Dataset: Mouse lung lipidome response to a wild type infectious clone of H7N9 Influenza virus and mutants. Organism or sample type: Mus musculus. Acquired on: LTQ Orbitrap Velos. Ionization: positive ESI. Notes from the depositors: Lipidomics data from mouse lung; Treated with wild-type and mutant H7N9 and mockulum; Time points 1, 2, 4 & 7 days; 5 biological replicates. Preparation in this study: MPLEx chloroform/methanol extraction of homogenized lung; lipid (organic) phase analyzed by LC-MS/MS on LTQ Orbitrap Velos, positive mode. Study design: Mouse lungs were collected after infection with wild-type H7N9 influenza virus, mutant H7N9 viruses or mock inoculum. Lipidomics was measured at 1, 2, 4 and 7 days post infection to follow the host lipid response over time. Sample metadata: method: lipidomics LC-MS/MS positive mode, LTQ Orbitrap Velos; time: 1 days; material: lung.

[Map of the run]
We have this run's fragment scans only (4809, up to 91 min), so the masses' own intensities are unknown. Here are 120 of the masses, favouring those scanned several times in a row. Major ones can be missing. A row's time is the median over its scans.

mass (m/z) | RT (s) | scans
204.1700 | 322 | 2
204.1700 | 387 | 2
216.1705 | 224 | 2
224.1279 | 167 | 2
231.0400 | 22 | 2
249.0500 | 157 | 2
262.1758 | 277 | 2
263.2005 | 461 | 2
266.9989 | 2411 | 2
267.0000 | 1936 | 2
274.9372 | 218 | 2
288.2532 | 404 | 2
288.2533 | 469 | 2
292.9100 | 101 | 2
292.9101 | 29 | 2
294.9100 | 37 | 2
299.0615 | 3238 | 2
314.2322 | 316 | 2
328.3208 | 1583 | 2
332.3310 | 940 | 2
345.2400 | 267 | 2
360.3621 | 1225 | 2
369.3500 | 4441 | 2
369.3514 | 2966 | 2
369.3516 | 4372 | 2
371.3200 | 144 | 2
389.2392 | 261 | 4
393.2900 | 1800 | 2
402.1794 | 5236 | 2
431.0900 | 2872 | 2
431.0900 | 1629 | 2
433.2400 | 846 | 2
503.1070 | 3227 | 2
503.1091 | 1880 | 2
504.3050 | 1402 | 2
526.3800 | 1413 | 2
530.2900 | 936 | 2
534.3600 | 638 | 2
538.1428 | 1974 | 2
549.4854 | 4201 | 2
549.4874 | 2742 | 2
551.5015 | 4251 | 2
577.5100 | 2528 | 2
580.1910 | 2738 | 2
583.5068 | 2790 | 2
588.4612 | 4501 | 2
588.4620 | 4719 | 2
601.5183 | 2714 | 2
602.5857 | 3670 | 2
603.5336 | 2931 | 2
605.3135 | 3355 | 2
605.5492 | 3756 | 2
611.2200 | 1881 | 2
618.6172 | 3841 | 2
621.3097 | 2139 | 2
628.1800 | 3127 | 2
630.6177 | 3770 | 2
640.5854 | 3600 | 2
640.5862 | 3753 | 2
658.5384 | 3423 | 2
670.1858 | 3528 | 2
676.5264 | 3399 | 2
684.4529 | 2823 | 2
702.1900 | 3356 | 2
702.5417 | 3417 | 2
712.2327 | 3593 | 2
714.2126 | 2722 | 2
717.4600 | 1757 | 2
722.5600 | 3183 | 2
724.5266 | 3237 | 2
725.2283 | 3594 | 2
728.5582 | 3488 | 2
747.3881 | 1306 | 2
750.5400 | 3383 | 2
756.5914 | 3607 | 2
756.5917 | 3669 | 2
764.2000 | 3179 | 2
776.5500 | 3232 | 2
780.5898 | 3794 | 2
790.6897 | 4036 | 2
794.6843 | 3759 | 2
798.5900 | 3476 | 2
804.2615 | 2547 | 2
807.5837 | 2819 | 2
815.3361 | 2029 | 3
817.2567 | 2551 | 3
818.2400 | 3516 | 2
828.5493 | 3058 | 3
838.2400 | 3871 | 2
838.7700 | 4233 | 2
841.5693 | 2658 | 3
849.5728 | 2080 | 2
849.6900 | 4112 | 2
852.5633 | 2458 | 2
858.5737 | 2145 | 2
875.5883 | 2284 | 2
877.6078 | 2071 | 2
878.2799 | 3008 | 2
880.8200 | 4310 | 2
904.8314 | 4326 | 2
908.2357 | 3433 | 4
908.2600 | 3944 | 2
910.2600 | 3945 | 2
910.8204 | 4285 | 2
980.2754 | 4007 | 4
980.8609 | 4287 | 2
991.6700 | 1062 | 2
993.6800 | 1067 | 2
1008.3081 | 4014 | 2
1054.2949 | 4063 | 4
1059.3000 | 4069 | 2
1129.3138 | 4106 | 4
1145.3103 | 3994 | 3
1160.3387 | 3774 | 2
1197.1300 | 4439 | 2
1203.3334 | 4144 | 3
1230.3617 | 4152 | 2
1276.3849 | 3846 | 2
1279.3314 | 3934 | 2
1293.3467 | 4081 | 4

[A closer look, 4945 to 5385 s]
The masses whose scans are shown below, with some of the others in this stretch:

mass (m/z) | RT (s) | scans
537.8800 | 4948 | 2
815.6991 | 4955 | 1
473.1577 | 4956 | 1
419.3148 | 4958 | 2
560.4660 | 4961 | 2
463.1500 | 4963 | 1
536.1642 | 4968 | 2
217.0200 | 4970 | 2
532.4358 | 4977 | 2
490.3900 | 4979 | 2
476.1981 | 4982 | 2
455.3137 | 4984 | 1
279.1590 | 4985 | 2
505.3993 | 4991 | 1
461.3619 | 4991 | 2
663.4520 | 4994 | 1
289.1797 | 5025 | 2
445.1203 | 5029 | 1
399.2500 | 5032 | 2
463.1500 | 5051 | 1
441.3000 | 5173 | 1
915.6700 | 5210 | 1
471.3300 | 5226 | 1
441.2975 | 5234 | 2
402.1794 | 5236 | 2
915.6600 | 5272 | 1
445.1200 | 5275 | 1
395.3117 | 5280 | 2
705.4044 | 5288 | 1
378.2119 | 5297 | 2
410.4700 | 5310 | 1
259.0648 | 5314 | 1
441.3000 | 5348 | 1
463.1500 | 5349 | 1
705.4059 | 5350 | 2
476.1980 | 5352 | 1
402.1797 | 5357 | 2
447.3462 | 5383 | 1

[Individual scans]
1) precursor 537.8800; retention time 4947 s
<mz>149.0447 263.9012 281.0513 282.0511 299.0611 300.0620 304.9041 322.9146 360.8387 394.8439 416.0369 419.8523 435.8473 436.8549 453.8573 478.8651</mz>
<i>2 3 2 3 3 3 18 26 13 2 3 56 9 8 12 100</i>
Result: Reads as inorganic or metal-containing ion. (p = 0.80)

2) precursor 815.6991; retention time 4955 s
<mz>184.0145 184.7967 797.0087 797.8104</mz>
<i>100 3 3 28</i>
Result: Ion formula C47H96N2O6P+; adduct and structure open. A better scan would help confirm this.

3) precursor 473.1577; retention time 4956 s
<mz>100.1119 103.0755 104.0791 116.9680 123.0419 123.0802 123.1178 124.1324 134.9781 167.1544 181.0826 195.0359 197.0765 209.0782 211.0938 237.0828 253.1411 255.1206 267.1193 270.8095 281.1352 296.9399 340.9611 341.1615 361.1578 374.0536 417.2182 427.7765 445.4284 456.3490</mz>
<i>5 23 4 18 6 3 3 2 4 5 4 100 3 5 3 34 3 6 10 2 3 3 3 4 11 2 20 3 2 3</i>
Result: Fragments with one fitting formula: 167.1544 C10H19N2+, 103.0755 C5H11O2+, 100.1119 C6H14N+.

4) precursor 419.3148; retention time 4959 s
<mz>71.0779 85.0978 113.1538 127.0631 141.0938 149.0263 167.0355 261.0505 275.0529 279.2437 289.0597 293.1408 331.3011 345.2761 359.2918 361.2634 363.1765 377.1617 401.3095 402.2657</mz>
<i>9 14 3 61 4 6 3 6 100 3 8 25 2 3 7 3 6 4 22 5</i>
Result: Best ion formula, uncertain: C26H43O4+. Some main peaks are unassigned, so the spectrum may be mixed.

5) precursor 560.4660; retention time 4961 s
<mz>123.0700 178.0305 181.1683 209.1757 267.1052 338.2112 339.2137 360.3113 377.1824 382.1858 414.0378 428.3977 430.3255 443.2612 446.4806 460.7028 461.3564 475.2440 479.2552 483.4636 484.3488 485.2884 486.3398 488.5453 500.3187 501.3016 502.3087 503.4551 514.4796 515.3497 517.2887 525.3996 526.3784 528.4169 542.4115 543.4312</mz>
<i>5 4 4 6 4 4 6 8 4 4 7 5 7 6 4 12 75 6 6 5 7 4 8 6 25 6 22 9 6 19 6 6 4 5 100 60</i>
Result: Best ion formula, uncertain: C35H62NO4+. A better scan would help confirm this.

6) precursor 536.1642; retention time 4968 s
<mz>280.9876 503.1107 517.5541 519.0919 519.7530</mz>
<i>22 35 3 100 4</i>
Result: Reads as siloxane background ion. A better scan would help confirm this. (p = 0.93)

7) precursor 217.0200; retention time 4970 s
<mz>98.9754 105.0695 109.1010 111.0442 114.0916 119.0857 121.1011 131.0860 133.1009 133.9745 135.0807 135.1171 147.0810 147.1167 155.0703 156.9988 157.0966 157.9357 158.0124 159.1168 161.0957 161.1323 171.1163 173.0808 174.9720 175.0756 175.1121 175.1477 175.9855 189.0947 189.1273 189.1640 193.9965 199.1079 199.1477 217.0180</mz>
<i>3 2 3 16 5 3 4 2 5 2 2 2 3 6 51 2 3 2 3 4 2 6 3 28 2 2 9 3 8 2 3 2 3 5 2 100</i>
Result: Not annotated.

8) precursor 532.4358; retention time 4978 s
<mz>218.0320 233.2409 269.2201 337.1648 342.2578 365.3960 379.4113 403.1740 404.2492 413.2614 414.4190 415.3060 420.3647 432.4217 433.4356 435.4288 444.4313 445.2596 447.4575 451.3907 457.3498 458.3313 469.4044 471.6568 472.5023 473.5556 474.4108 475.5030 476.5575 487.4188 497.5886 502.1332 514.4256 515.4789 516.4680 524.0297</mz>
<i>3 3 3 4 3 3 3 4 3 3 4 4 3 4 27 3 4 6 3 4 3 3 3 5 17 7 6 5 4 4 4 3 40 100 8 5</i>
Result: Best ion formula, uncertain: C33H58NO4+.

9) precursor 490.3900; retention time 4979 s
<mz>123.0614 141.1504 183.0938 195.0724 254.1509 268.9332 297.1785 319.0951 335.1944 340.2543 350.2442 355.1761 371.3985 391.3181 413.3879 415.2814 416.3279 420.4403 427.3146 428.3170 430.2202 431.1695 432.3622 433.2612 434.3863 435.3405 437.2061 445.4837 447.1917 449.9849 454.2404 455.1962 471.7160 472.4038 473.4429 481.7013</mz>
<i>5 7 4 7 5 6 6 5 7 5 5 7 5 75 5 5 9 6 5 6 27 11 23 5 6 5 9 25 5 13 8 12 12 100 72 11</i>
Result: Best ion formula, uncertain: C30H52NO4+. A better scan would help confirm this.

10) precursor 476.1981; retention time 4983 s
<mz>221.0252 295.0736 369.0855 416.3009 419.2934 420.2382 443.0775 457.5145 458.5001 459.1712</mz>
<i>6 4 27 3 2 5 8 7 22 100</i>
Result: Reads as siloxane background ion. A better scan would help confirm this. (p = 0.93)

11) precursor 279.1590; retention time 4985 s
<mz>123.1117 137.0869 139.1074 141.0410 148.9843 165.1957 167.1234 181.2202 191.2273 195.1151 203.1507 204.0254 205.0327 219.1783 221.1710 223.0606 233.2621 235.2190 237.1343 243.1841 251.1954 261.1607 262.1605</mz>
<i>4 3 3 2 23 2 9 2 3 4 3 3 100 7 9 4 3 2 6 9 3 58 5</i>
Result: Ion formula C16H23O4+; adduct and structure open. A better scan would help confirm this. Some main peaks are unassigned, so the spectrum may be mixed.

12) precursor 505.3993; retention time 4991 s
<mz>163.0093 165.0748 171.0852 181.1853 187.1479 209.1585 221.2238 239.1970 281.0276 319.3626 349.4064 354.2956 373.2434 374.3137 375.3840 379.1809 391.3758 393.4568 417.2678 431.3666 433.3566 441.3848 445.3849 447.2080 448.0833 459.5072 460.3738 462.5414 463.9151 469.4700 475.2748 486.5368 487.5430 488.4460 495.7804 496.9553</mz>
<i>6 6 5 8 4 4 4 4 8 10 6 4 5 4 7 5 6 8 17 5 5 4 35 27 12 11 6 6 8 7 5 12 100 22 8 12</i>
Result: Best ion formula, uncertain: C30H53N2O4+. A better scan would help confirm this. Some main peaks are unassigned, so the spectrum may be mixed.

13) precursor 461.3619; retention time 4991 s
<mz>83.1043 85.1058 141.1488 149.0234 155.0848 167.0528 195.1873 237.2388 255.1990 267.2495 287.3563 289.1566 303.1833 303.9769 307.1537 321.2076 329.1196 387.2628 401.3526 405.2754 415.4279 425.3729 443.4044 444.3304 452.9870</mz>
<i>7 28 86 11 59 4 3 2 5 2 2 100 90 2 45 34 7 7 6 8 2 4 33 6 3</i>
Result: Ion formula C29H49O4+; adduct and structure open. A better scan would help confirm this. Some main peaks are unassigned, so the spectrum may be mixed.

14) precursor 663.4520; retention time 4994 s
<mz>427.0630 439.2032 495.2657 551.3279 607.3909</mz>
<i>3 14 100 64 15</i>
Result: Likely Tris(2,4-di-tert-butylphenyl)phosphate, CC(C)(C)c1ccc(OP(=O)(Oc2ccc(C(C)(C)C)cc2C(C)(C)C)Oc2ccc(C(C)(C)C)cc2C(C)(C)C)c(C(C)(C)C)c1 (C42H63O4P, [M+H]+). (p = 0.80). Class: Organic phosphoric acids and derivatives.
Structure candidates for C42H63O4P [M+H]+, most likely first:
Tris(2,4-di-tert-butylphenyl)phosphate, CC(C)(C)c1ccc(OP(=O)(Oc2ccc(C(C)(C)C)cc2C(C)(C)C)Oc2ccc(C(C)(C)C)cc2C(C)(C)C)c(C(C)(C)C)c1 (80%)
tris(3,5-ditert-butylphenyl) phosphate, CC(C)(C)c1cc(OP(=O)(Oc2cc(C(C)(C)C)cc(C(C)(C)C)c2)Oc2cc(C(C)(C)C)cc(C(C)(C)C)c2)cc(C(C)(C)C)c1 (4%)
something else (16%)
Peak formulas, by exact mass:
607.3909 C38H56O4P+
551.3279 C34H48O4P+
495.2657 C30H40O4P+
439.2032 C26H32O4P+

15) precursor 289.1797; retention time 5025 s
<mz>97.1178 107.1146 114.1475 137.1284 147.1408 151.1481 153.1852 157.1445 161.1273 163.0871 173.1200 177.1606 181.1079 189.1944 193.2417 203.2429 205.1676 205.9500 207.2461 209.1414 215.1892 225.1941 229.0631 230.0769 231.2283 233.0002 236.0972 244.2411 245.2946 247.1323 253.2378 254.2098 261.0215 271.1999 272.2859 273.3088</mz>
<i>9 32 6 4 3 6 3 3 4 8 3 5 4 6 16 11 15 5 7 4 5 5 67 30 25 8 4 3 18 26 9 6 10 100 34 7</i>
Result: Precursor loses C3H6 to 247.1323. Fragments with one fitting formula: 151.1481 C11H19+.

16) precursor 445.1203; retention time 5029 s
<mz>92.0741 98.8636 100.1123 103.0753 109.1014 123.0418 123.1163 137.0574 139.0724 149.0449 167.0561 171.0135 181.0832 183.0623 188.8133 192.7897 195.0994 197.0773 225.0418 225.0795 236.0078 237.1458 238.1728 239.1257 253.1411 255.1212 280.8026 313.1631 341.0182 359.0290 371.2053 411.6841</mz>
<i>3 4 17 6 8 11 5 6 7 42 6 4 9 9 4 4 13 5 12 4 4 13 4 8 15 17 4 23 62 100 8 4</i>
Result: Fragments with one fitting formula: 109.1014 C8H13+, 103.0753 C5H11O2+, 100.1123 C6H14N+.

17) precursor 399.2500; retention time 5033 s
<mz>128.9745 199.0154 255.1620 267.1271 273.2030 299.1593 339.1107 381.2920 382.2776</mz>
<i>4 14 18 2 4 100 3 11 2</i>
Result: Ion formula C18H40O7P+; adduct and structure open. A better scan would help confirm this.

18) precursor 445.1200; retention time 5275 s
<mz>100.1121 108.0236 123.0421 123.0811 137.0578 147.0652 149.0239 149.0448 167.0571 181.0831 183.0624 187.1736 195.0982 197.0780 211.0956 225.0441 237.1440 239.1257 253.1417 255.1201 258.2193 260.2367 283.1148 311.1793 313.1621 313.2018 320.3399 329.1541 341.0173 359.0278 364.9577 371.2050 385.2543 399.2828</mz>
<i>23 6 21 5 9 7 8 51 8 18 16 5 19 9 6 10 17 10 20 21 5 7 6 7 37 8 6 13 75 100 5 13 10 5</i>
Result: Fragments with one fitting formula: 123.0811 C8H11O+, 100.1121 C6H14N+.

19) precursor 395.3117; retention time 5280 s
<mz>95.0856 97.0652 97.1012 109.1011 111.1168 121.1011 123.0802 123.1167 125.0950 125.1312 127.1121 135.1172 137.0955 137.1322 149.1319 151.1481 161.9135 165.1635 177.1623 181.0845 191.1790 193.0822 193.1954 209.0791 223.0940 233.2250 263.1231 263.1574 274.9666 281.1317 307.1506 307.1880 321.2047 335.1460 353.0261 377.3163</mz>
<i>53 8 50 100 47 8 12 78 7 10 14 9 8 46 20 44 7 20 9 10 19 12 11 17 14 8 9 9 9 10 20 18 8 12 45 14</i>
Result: Fragments with one fitting formula: 165.1635 C12H21+, 151.1481 C11H19+, 149.1319 C11H17+, 137.1322 C10H17+, 135.1172 C10H15+, 127.1121 C8H15O+, 123.1167 C9H15+, 121.1011 C9H13+, 111.1168 C8H15+, 109.1011 C8H13+, 97.1012 C7H13+, 97.0652 C6H9O+, 95.0856 C7H11+.

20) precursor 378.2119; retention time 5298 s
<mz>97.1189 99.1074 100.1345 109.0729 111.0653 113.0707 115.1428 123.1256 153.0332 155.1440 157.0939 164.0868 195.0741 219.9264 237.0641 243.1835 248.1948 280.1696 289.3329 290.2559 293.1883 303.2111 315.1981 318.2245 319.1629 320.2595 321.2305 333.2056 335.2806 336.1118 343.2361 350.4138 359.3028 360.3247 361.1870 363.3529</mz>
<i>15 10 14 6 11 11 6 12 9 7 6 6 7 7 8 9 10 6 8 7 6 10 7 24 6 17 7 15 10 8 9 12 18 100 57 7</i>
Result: Precursor loses NH3 to 361.1870. Fragments with one fitting formula: 113.0707 C5H9N2O+.

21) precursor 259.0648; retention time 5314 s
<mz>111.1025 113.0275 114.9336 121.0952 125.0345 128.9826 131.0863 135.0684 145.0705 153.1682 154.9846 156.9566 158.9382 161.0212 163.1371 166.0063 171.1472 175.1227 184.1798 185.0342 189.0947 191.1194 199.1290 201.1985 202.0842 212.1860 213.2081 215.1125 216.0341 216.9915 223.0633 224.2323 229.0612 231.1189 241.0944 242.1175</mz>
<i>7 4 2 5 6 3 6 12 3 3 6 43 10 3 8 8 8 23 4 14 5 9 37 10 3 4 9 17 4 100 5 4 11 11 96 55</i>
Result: Fragments with one fitting formula: 131.0863 C10H11+.

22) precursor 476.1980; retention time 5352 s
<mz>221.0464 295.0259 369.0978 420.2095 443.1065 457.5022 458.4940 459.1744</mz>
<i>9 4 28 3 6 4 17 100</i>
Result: Tentative formulas, best first: C27H30N3O3S+, score 0.39.

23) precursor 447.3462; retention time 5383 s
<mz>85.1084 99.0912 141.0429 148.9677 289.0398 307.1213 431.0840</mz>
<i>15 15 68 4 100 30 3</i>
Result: Best ion formula, uncertain: C28H47O4+. A better scan would help confirm this. Some main peaks are unassigned, so the spectrum may be mixed.

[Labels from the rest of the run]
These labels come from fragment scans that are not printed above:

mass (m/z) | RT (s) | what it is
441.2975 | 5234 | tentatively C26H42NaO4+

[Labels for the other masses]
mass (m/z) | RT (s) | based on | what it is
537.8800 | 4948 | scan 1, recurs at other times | probably an inorganic or metal-containing ion (perhaps background, or a peak's tail)
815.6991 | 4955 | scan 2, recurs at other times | probably C47H96N2O6P+ (perhaps background, or a peak's tail)
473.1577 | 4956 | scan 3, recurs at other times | unknown (perhaps background, or a peak's tail)
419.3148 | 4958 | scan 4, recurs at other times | tentatively C26H43O4+ (the spectrum may be mixed) (perhaps background, or a peak's tail)
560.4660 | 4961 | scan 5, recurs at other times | tentatively C35H62NO4+ (perhaps background, or a peak's tail)
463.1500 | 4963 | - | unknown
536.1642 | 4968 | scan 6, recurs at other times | probably a siloxane background ion (perhaps background, or a peak's tail)
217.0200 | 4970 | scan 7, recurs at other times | unknown (perhaps background, or a peak's tail)
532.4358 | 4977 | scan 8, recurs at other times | tentatively C33H58NO4+ (perhaps background, or a peak's tail)
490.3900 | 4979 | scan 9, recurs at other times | tentatively C30H52NO4+ (perhaps background, or a peak's tail)
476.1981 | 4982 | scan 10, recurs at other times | probably a siloxane background ion (perhaps background, or a peak's tail)
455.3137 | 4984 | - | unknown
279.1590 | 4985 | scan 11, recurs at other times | probably C16H23O4+ (the spectrum may be mixed) (perhaps background, or a peak's tail)
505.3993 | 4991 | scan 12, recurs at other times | tentatively C30H53N2O4+ (the spectrum may be mixed) (perhaps background, or a peak's tail)
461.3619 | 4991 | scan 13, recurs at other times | probably C29H49O4+ (the spectrum may be mixed) (perhaps background, or a peak's tail)
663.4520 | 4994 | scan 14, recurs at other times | likely Tris(2,4-di-tert-butylphenyl)phosphate, C42H63O4P [M+H]+, usually a lab contaminant (perhaps background, or a peak's tail)
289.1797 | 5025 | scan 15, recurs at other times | unknown (perhaps background, or a peak's tail)
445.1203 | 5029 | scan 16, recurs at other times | unknown (perhaps background, or a peak's tail)
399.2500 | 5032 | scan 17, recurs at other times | probably C18H40O7P+ (perhaps background, or a peak's tail)
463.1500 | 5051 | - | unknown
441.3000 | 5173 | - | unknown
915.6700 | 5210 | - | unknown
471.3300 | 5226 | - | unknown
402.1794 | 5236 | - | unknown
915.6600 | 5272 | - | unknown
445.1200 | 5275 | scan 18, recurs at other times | unknown (perhaps background, or a peak's tail)
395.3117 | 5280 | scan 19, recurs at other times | unknown (perhaps background, or a peak's tail)
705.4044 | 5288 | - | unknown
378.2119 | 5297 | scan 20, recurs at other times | unknown (perhaps background, or a peak's tail)
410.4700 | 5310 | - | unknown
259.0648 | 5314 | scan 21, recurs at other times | unknown (perhaps background, or a peak's tail)
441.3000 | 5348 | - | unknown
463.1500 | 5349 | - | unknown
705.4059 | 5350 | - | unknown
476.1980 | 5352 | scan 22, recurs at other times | unknown (perhaps background, or a peak's tail)
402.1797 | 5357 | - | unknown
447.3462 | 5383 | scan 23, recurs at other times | tentatively C28H47O4+ (the spectrum may be mixed) (perhaps background, or a peak's tail)